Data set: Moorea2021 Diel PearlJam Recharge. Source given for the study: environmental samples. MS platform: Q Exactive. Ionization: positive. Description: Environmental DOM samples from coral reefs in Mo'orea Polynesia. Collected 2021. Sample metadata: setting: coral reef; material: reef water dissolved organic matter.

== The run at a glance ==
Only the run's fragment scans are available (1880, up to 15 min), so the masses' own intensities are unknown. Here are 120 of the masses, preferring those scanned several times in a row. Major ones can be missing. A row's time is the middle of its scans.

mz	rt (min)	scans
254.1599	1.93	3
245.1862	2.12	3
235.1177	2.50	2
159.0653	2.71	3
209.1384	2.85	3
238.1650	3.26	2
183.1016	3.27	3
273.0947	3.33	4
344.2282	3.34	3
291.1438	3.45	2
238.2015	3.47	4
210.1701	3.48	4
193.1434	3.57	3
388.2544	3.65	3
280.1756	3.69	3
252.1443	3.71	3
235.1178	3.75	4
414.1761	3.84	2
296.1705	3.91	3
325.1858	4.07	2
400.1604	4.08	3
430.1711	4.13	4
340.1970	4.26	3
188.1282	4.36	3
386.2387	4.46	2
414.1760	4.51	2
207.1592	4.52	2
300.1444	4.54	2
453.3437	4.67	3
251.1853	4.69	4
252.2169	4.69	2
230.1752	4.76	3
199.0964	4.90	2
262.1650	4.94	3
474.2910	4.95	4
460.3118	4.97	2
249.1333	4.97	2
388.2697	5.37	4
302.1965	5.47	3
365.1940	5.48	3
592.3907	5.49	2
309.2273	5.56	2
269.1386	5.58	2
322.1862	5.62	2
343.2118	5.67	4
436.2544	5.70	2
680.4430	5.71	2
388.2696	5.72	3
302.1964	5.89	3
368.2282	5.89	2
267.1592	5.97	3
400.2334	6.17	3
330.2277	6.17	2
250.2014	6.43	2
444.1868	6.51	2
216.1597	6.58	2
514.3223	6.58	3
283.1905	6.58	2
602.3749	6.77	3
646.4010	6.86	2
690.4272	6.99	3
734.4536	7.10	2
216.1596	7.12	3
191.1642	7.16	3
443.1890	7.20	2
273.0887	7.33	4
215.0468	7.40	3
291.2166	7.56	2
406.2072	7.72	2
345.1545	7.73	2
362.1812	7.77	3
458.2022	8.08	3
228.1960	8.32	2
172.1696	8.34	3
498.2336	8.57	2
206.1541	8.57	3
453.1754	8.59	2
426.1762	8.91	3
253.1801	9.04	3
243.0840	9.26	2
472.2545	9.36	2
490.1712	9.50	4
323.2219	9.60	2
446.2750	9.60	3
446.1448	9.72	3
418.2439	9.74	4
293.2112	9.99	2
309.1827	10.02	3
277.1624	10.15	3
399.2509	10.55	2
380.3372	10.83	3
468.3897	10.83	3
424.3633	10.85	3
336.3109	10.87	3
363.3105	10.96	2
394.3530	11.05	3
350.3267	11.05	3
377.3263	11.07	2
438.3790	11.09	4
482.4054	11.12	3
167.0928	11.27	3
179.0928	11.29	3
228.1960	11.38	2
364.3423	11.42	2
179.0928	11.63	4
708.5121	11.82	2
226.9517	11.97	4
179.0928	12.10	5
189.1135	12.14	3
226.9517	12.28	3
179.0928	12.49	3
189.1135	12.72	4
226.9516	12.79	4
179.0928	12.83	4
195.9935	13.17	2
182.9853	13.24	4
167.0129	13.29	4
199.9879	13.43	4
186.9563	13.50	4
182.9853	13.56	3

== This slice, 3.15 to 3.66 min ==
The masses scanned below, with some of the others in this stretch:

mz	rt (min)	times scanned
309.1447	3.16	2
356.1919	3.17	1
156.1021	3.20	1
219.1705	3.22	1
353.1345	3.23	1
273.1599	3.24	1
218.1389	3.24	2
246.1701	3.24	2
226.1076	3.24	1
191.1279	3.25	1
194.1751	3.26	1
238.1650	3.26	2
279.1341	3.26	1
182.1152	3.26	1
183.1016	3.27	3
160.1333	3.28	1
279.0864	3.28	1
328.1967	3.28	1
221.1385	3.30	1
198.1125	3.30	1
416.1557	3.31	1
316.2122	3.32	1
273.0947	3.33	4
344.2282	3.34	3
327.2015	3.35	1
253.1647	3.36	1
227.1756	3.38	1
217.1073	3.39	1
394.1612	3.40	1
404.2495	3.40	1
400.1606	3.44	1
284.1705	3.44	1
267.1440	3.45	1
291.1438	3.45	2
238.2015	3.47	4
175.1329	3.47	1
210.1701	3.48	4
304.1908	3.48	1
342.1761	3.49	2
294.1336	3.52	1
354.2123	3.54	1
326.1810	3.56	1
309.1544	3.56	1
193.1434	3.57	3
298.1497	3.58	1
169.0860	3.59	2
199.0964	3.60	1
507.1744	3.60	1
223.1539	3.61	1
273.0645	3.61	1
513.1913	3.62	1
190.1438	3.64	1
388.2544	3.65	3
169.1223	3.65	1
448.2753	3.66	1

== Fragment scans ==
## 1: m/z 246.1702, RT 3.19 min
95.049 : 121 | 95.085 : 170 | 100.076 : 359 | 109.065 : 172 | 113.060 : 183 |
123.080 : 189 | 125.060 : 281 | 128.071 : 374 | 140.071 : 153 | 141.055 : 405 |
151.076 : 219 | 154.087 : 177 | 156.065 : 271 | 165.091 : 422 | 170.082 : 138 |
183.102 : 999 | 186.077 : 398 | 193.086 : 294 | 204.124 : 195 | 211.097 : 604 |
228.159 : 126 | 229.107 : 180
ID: The ion is C12H24NO4+.
Peak formulas, by exact mass:
- 228.159 C12H22NO3+ (H2O lost)
- 204.124 C9H18NO4+ (C3H6 lost)
- 183.102 C10H15O3+
- 165.091 C10H13O2+
- 151.076 C9H11O2+
- 125.060 C7H9O2+
- 123.080 C8H11O+
- 113.060 C6H9O2+
- 109.065 C7H9O+
- 95.085 C7H11+
- 95.049 C6H7O+

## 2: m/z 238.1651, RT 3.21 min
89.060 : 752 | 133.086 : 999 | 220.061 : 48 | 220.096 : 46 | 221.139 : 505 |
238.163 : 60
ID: The ion is C10H24NO5+.
Peak formulas, by exact mass:
- 238.163 C10H24NO5+ precursor
- 221.139 C10H21O5+ (NH3 lost)
- 133.086 C6H13O3+
- 89.060 C4H9O2+

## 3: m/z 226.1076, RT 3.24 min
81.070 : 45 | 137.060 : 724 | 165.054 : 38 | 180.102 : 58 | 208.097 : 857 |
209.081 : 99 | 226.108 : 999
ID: The ion is C11H16NO4+.
Peak formulas, by exact mass:
- 226.108 C11H16NO4+ precursor
- 209.081 C11H13O4+ (NH3 lost)
- 208.097 C11H14NO3+ (H2O lost)
- 180.102 C10H14NO2+ (CH2O2 lost)
- 165.054 C9H9O3+ (C2H7NO lost)
- 137.060 C8H9O2+ (C3H7NO2 lost)
- 81.070 C6H9+

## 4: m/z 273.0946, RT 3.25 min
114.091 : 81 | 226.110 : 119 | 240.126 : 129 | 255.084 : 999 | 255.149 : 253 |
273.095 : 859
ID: Best ion formula, uncertain: C10H18NaO7+.
Peak formulas, by exact mass:
- 273.095 C10H18NaO7+ precursor
- 255.084 C10H16NaO6+ (H2O lost)

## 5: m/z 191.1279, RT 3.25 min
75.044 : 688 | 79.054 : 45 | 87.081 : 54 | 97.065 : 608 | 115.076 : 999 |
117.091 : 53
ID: The ion is C9H19O4+.
Peak formulas, by exact mass:
- 117.091 C6H13O2+ (C3H6O2 lost)
- 115.076 C6H11O2+ (C3H8O2 lost)
- 97.065 C6H9O+
- 87.081 C5H11O+
- 79.054 C6H7+
- 75.044 C3H7O2+

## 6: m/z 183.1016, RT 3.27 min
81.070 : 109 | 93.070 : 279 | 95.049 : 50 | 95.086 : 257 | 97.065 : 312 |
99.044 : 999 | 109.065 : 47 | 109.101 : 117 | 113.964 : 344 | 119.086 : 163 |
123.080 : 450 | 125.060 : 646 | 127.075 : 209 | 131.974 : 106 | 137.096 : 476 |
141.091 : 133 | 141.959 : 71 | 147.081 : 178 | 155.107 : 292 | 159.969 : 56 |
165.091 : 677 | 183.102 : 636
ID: The ion is C10H15O3+.
Peak formulas, by exact mass:
- 183.102 C10H15O3+ precursor
- 165.091 C10H13O2+ (H2O lost)
- 155.107 C9H15O2+ (CO lost)
- 147.081 C10H11O+ (2 H2O lost)
- 141.091 C8H13O2+ (C2H2O lost)
- 137.096 C9H13O+ (CH2O2 lost)
- 127.075 C7H11O2+ (C3H4O lost)
- 125.060 C7H9O2+ (C3H6O lost)
- 123.080 C8H11O+ (C2H4O2 lost)
- 119.086 C9H11+ (CH2O2 + H2O lost)
- 109.101 C8H13+ (C2H2O3 lost)
- 109.065 C7H9O+ (C3H6O2 lost)
- 99.044 C5H7O2+ (C5H8O lost)
- 97.065 C6H9O+ (C4H6O2 lost)
- 95.086 C7H11+ (C3H4O3 lost)
- 95.049 C6H7O+ (C4H8O2 lost)
- 93.070 C7H9+ (C3H6O3 lost)
- 81.070 C6H9+

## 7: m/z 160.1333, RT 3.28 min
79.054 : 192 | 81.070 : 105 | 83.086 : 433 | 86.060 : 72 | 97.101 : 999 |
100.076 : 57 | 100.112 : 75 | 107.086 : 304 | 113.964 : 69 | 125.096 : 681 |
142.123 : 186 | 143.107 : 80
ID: The ion is C8H18NO2+.
Peak formulas, by exact mass:
- 143.107 C8H15O2+ (NH3 lost)
- 142.123 C8H16NO+ (H2O lost)
- 125.096 C8H13O+ (H2O + NH3 lost)
- 107.086 C8H11+ (2 H2O + NH3 lost)
- 100.112 C6H14N+ (C2H4O2 lost)
- 100.076 C5H10NO+ (C3H8O lost)
- 97.101 C7H13+ (CH5NO2 lost)
- 86.060 C4H8NO+ (C4H10O lost)
- 83.086 C6H11+ (C2H7NO2 lost)
- 81.070 C6H9+
- 79.054 C6H7+

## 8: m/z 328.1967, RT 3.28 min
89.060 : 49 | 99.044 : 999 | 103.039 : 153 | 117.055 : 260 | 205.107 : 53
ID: Likely formula C13H26O8 ([M+NH4]+, ion C13H30NO8+).
Peak formulas, by exact mass:
- 117.055 C5H9O3+
- 103.039 C4H7O3+
- 99.044 C5H7O2+
- 89.060 C4H9O2+

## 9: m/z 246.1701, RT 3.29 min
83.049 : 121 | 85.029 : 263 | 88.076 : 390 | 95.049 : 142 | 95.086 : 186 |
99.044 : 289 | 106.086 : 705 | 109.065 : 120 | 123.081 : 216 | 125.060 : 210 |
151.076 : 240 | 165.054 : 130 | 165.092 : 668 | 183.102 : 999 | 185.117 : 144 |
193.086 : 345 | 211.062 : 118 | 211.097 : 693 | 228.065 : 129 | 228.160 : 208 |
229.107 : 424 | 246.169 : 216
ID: The ion is C12H24NO4+.
Peak formulas, by exact mass:
- 246.169 C12H24NO4+ precursor
- 228.160 C12H22NO3+ (H2O lost)
- 185.117 C10H17O3+ (C2H7NO lost)
- 183.102 C10H15O3+
- 165.092 C10H13O2+
- 151.076 C9H11O2+
- 125.060 C7H9O2+
- 123.081 C8H11O+
- 109.065 C7H9O+
- 99.044 C5H7O2+
- 95.086 C7H11+
- 95.049 C6H7O+
- 85.029 C4H5O2+
- 83.049 C5H7O+

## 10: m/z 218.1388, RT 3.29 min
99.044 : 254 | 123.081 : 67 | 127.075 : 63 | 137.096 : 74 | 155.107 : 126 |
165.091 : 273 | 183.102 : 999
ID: The ion is C10H20NO4+.
Peak formulas, by exact mass:
- 183.102 C10H15O3+ (H2O + NH3 lost)
- 165.091 C10H13O2+ (2 H2O + NH3 lost)
- 155.107 C9H15O2+ (CH5NO2 lost)
- 137.096 C9H13O+
- 127.075 C7H11O2+ (C3H9NO2 lost)
- 123.081 C8H11O+
- 99.044 C5H7O2+

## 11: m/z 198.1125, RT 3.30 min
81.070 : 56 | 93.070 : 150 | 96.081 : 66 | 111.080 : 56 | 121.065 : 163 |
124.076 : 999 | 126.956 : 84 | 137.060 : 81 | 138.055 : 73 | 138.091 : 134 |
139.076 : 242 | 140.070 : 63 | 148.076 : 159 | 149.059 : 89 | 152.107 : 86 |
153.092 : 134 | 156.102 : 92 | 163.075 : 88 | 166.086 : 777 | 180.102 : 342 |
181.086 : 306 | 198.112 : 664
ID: The ion is C10H16NO3+.
Peak formulas, by exact mass:
- 198.112 C10H16NO3+ precursor
- 181.086 C10H13O3+ (NH3 lost)
- 180.102 C10H14NO2+ (H2O lost)
- 166.086 C9H12NO2+ (CH4O lost)
- 163.075 C10H11O2+ (H2O + NH3 lost)
- 156.102 C8H14NO2+ (C2H2O lost)
- 153.092 C9H13O2+ (CH3NO lost)
- 152.107 C9H14NO+ (CH2O2 lost)
- 149.059 C9H9O2+
- 148.076 C9H10NO+
- 140.070 C7H10NO2+ (C3H6O lost)
- 139.076 C8H11O2+ (C2H5NO lost)
- 138.091 C8H12NO+ (C2H4O2 lost)
- 138.055 C7H8NO2+ (C3H8O lost)
- 137.060 C8H9O2+ (C2H7NO lost)
- 124.076 C7H10NO+ (C3H6O2 lost)
- 121.065 C8H9O+ (C2H7NO2 lost)
- 111.080 C7H11O+ (C3H5NO2 lost)
- 96.081 C6H10N+
- 93.070 C7H9+
- 81.070 C6H9+

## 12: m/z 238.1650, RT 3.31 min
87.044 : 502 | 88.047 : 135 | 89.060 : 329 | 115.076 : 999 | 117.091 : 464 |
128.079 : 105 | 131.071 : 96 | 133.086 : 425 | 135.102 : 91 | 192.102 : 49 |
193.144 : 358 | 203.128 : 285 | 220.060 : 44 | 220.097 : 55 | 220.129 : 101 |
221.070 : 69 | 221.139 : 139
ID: Likely formula C10H20O5 ([M+NH4]+, ion C10H24NO5+). Class: Organooxygen compounds.
Chance of each structure for C10H20O5 [M+NH4]+:
- 0.41 4-[2-[2-(2-hydroxyethoxy)ethoxy]ethoxy]butan-2-one, CC(=O)CCOCCOCCOCCO
- 0.13 2-[2-[2-(2-ethenoxyethoxy)ethoxy]ethoxy]ethanol, C=COCCOCCOCCOCCO
- 0.46 not listed
Peak formulas, by exact mass:
- 221.139 C10H21O5+ (NH3 lost)
- 203.128 C10H19O4+ (H2O + NH3 lost)
- 193.144 C9H21O4+ (CH3NO lost)
- 135.102 C6H15O3+
- 133.086 C6H13O3+
- 117.091 C6H13O2+
- 115.076 C6H11O2+
- 89.060 C4H9O2+
- 87.044 C4H7O2+

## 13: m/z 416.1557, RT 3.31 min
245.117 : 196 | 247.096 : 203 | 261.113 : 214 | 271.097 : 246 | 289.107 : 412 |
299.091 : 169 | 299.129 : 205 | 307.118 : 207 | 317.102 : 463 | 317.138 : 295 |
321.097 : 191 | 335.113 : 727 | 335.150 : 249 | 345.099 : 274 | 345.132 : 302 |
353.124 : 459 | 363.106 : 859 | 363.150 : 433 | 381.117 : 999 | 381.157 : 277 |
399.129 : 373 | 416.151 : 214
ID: Likely formula C18H22O10 ([M+NH4]+, ion C18H26NO10+).
Peak formulas, by exact mass:
- 399.129 C18H23O10+ (NH3 lost)
- 381.117 C18H21O9+ (H2O + NH3 lost)
- 353.124 C17H21O8+ (CH5NO2 lost)
- 335.113 C17H19O7+
- 321.097 C16H17O7+
- 317.102 C17H17O6+
- 307.118 C16H19O6+
- 299.091 C17H15O5+
- 289.107 C16H17O5+
- 271.097 C16H15O4+
- 261.113 C15H17O4+
- 247.096 C14H15O4+
- 245.117 C15H17O3+

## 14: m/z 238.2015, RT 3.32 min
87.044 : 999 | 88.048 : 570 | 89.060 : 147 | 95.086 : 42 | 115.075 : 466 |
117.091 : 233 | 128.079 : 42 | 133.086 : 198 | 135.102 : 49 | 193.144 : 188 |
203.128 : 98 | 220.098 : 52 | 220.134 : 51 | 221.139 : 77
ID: Likely formula C11H24O4 ([M+NH4]+, ion C11H28NO4+). A better scan would help confirm this.
Peak formulas, by exact mass:
- 193.144 C9H21O4+ (C2H7N lost)
- 135.102 C6H15O3+
- 117.091 C6H13O2+
- 115.075 C6H11O2+
- 95.086 C7H11+
- 89.060 C4H9O2+
- 87.044 C4H7O2+

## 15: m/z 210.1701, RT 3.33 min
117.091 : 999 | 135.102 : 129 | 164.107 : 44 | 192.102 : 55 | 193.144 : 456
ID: Likely formula C9H20O4 ([M+NH4]+, ion C9H24NO4+). Class: Organooxygen compounds.
Chance of each structure for C9H20O4 [M+NH4]+:
- 0.12 1-[2-(2-hydroxypropoxy)propoxy]propan-2-ol, CC(O)COCC(C)OCC(C)O
- 0.08 3-[3-(3-hydroxypropoxy)propoxy]propan-1-ol, OCCCOCCCOCCCO
- 0.80 not listed
Peak formulas, by exact mass:
- 193.144 C9H21O4+ (NH3 lost)
- 135.102 C6H15O3+ (C3H9NO lost)
- 117.091 C6H13O2+

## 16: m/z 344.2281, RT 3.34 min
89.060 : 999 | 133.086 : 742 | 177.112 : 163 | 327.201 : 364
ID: Best structure, with high confidence: heptaethylene glycol, OCCOCCOCCOCCOCCOCCOCCO (C14H30O8, [M+NH4]+).
Chance of each structure for C14H30O8 [M+NH4]+:
- 0.96 heptaethylene glycol, OCCOCCOCCOCCOCCOCCOCCO
- 0.04 not listed
Peak formulas, by exact mass:
- 327.201 C14H31O8+ (NH3 lost)
- 177.112 C8H17O4+
- 133.086 C6H13O3+
- 89.060 C4H9O2+

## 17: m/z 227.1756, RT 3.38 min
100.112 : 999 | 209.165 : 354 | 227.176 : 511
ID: The ion is C12H23N2O2+.
Peak formulas, by exact mass:
- 227.176 C12H23N2O2+ precursor
- 209.165 C12H21N2O+ (H2O lost)
- 100.112 C6H14N+

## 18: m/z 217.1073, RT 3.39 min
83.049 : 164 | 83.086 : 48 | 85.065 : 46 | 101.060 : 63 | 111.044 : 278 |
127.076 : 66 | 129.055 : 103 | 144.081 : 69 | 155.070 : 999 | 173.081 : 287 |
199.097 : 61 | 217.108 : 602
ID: The ion is C10H17O5+.
Peak formulas, by exact mass:
- 217.108 C10H17O5+ precursor
- 199.097 C10H15O4+ (H2O lost)
- 173.081 C8H13O4+ (C2H4O lost)
- 155.070 C8H11O3+ (C2H6O2 lost)
- 129.055 C6H9O3+ (C4H8O2 lost)
- 127.076 C7H11O2+ (C3H6O3 lost)
- 111.044 C6H7O2+
- 101.060 C5H9O2+
- 85.065 C5H9O+
- 83.086 C6H11+
- 83.049 C5H7O+

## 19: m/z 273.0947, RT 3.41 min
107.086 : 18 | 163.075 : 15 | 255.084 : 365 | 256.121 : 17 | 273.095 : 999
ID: Likely formula C10H18O7 ([M+Na]+, ion C10H18NaO7+).
Peak formulas, by exact mass:
- 273.095 C10H18NaO7+ precursor
- 255.084 C10H16NaO6+ (H2O lost)
- 107.086 C8H11+

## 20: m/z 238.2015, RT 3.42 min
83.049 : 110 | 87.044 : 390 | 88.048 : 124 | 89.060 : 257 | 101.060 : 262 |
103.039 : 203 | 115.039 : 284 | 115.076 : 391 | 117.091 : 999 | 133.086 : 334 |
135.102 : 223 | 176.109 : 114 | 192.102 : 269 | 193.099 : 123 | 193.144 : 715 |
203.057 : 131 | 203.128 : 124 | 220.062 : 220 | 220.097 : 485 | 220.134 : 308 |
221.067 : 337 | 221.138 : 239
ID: Likely formula C11H24O4 ([M+NH4]+, ion C11H28NO4+). A better scan would help confirm this.
Peak formulas, by exact mass:
- 193.144 C9H21O4+ (C2H7N lost)
- 135.102 C6H15O3+
- 117.091 C6H13O2+
- 115.076 C6H11O2+
- 103.039 C4H7O3+
- 101.060 C5H9O2+
- 89.060 C4H9O2+
- 87.044 C4H7O2+
- 83.049 C5H7O+

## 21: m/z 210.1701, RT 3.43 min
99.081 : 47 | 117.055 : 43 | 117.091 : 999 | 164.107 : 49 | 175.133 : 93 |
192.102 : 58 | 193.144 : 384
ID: Likely formula C9H20O4 ([M+NH4]+, ion C9H24NO4+). Class: Organooxygen compounds.
Chance of each structure for C9H20O4 [M+NH4]+:
- 0.12 1-[2-(2-hydroxypropoxy)propoxy]propan-2-ol, CC(O)COCC(C)OCC(C)O
- 0.08 3-[3-(3-hydroxypropoxy)propoxy]propan-1-ol, OCCCOCCCOCCCO
- 0.80 not listed
Peak formulas, by exact mass:
- 193.144 C9H21O4+ (NH3 lost)
- 175.133 C9H19O3+ (H2O + NH3 lost)
- 117.091 C6H13O2+
- 99.081 C6H11O+

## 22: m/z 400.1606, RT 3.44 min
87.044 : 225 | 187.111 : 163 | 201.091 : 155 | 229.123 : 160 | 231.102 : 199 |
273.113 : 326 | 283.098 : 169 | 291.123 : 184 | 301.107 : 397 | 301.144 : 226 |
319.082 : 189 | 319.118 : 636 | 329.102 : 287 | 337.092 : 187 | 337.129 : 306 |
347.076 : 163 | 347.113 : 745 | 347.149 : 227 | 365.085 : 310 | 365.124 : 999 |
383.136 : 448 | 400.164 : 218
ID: Likely formula C18H22O9 ([M+NH4]+, ion C18H26NO9+).
Peak formulas, by exact mass:
- 400.164 C18H26NO9+ precursor
- 383.136 C18H23O9+ (NH3 lost)
- 365.124 C18H21O8+ (H2O + NH3 lost)
- 347.113 C18H19O7+ (2 H2O + NH3 lost)
- 337.129 C17H21O7+ (CH5NO2 lost)
- 337.092 C16H17O8+
- 329.102 C18H17O6+
- 319.118 C17H19O6+
- 319.082 C16H15O7+
- 301.107 C17H17O5+
- 291.123 C16H19O5+
- 283.098 C17H15O4+
- 273.113 C16H17O4+
- 231.102 C14H15O3+
- 229.123 C15H17O2+
- 201.091 C13H13O2+
- 187.111 C13H15O+
- 87.044 C4H7O2+

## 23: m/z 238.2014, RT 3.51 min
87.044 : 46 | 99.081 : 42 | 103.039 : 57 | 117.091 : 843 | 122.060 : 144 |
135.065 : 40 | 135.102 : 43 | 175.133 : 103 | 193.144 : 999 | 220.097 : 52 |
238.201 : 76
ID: Likely formula C11H24O4 ([M+NH4]+, ion C11H28NO4+).
Peak formulas, by exact mass:
- 238.201 C11H28NO4+ precursor
- 193.144 C9H21O4+ (C2H7N lost)
- 175.133 C9H19O3+
- 135.102 C6H15O3+
- 117.091 C6H13O2+
- 103.039 C4H7O3+
- 99.081 C6H11O+
- 87.044 C4H7O2+

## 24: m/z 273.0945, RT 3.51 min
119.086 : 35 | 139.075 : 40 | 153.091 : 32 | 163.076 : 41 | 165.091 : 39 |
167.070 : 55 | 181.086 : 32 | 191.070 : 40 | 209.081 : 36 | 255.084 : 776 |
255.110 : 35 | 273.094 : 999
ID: Likely formula C10H18O7 ([M+Na]+, ion C10H18NaO7+).
Peak formulas, by exact mass:
- 273.094 C10H18NaO7+ precursor
- 255.084 C10H16NaO6+ (H2O lost)
- 181.086 C10H13O3+
- 167.070 C9H11O3+
- 153.091 C9H13O2+
- 139.075 C8H11O2+
- 119.086 C9H11+

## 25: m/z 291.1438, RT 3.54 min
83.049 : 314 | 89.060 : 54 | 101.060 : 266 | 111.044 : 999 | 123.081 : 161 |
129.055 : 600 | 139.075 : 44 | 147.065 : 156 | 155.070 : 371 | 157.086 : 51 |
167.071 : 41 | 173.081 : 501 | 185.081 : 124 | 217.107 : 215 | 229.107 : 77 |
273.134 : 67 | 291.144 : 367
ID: The ion is C13H23O7+.
Peak formulas, by exact mass:
- 291.144 C13H23O7+ precursor
- 273.134 C13H21O6+ (H2O lost)
- 229.107 C11H17O5+ (C2H6O2 lost)
- 217.107 C10H17O5+ (C3H6O2 lost)
- 185.081 C9H13O4+
- 173.081 C8H13O4+
- 157.086 C8H13O3+
- 155.070 C8H11O3+
- 147.065 C6H11O4+
- 139.075 C8H11O2+
- 129.055 C6H9O3+
- 123.081 C8H11O+
- 111.044 C6H7O2+
- 101.060 C5H9O2+
- 89.060 C4H9O2+
- 83.049 C5H7O+

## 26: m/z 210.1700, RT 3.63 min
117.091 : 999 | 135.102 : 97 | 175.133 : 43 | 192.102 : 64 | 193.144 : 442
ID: Likely formula C9H20O4 ([M+NH4]+, ion C9H24NO4+).
Chance of each structure for C9H20O4 [M+NH4]+:
- 0.12 1-[2-(2-hydroxypropoxy)propoxy]propan-2-ol, CC(O)COCC(C)OCC(C)O
- 0.08 3-[3-(3-hydroxypropoxy)propoxy]propan-1-ol, OCCCOCCCOCCCO
- 0.80 not listed
Peak formulas, by exact mass:
- 193.144 C9H21O4+ (NH3 lost)
- 175.133 C9H19O3+ (H2O + NH3 lost)
- 135.102 C6H15O3+ (C3H9NO lost)
- 117.091 C6H13O2+

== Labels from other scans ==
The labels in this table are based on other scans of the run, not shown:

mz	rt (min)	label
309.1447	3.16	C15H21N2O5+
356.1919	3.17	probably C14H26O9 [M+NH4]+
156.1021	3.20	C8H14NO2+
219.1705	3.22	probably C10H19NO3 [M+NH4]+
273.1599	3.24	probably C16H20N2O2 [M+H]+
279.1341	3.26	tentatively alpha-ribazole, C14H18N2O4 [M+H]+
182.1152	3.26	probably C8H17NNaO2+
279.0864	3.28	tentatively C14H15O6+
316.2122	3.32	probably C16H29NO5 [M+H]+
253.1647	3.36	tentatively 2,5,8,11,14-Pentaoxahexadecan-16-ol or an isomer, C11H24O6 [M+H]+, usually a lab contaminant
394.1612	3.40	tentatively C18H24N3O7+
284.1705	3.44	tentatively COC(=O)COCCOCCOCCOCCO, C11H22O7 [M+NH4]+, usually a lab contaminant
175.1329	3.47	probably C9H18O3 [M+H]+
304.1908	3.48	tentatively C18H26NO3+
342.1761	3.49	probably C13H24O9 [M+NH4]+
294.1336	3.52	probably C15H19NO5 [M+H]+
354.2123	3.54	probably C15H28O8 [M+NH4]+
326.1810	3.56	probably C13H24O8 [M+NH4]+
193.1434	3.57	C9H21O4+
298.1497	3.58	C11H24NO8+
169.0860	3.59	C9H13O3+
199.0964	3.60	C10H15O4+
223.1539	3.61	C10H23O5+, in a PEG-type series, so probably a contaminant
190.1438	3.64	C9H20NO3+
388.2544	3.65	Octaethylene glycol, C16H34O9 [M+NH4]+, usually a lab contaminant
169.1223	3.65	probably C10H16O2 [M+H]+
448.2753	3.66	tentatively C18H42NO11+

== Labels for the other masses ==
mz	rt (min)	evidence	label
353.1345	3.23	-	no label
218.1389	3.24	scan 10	C10H20NO4+
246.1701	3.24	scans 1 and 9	C12H24NO4+
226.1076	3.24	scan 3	C11H16NO4+
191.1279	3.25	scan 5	C9H19O4+
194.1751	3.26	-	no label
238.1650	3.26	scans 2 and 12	probably C10H20O5 [M+NH4]+
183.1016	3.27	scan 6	C10H15O3+
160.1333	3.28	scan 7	C8H18NO2+
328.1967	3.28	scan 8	probably C13H26O8 [M+NH4]+, in a PEG-type series, so probably a contaminant
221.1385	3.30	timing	probably [M+H]+ of the molecule that gives 238.1650 (C10H20O5)
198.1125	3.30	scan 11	C10H16NO3+
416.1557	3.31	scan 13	probably C18H22O10 [M+NH4]+
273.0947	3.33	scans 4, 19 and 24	probably C10H18O7 [M+Na]+
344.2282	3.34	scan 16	heptaethylene glycol, C14H30O8 [M+NH4]+, usually a lab contaminant
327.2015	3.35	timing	probably [M+H]+ of the molecule that gives 344.2282 (heptaethylene glycol), usually a lab contaminant
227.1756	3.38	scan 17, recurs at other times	C12H23N2O2+ (perhaps background, or a peak's tail)
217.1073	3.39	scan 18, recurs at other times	C10H17O5+ (perhaps background, or a peak's tail)
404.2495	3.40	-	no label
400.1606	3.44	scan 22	probably C18H22O9 [M+NH4]+
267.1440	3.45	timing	probably [M+H]+ of the molecule that gives 284.1705 (tentatively COC(=O)COCCOCCOCCOCCO), usually a lab contaminant
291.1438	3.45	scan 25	C13H23O7+
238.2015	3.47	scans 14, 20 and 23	probably C11H24O4 [M+NH4]+
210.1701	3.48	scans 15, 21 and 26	probably C9H20O4 [M+NH4]+
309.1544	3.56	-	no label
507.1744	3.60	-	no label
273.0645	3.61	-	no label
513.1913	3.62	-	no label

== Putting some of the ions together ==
- At 3.26 min, 2 masses probably come from one molecule, C10H20O5: 238.1650 [M+NH4]+ and 221.1385 [M+H]+.
- At 3.34 min, 2 masses probably come from one molecule, heptaethylene glycol (C14H30O8), usually a lab contaminant: 344.2282 [M+NH4]+ and 327.2015 [M+H]+.
- At 3.44 min, 2 masses probably come from one molecule, tentatively COC(=O)COCCOCCOCCOCCO (C11H22O7), usually a lab contaminant: 284.1705 [M+NH4]+ and 267.1440 [M+H]+.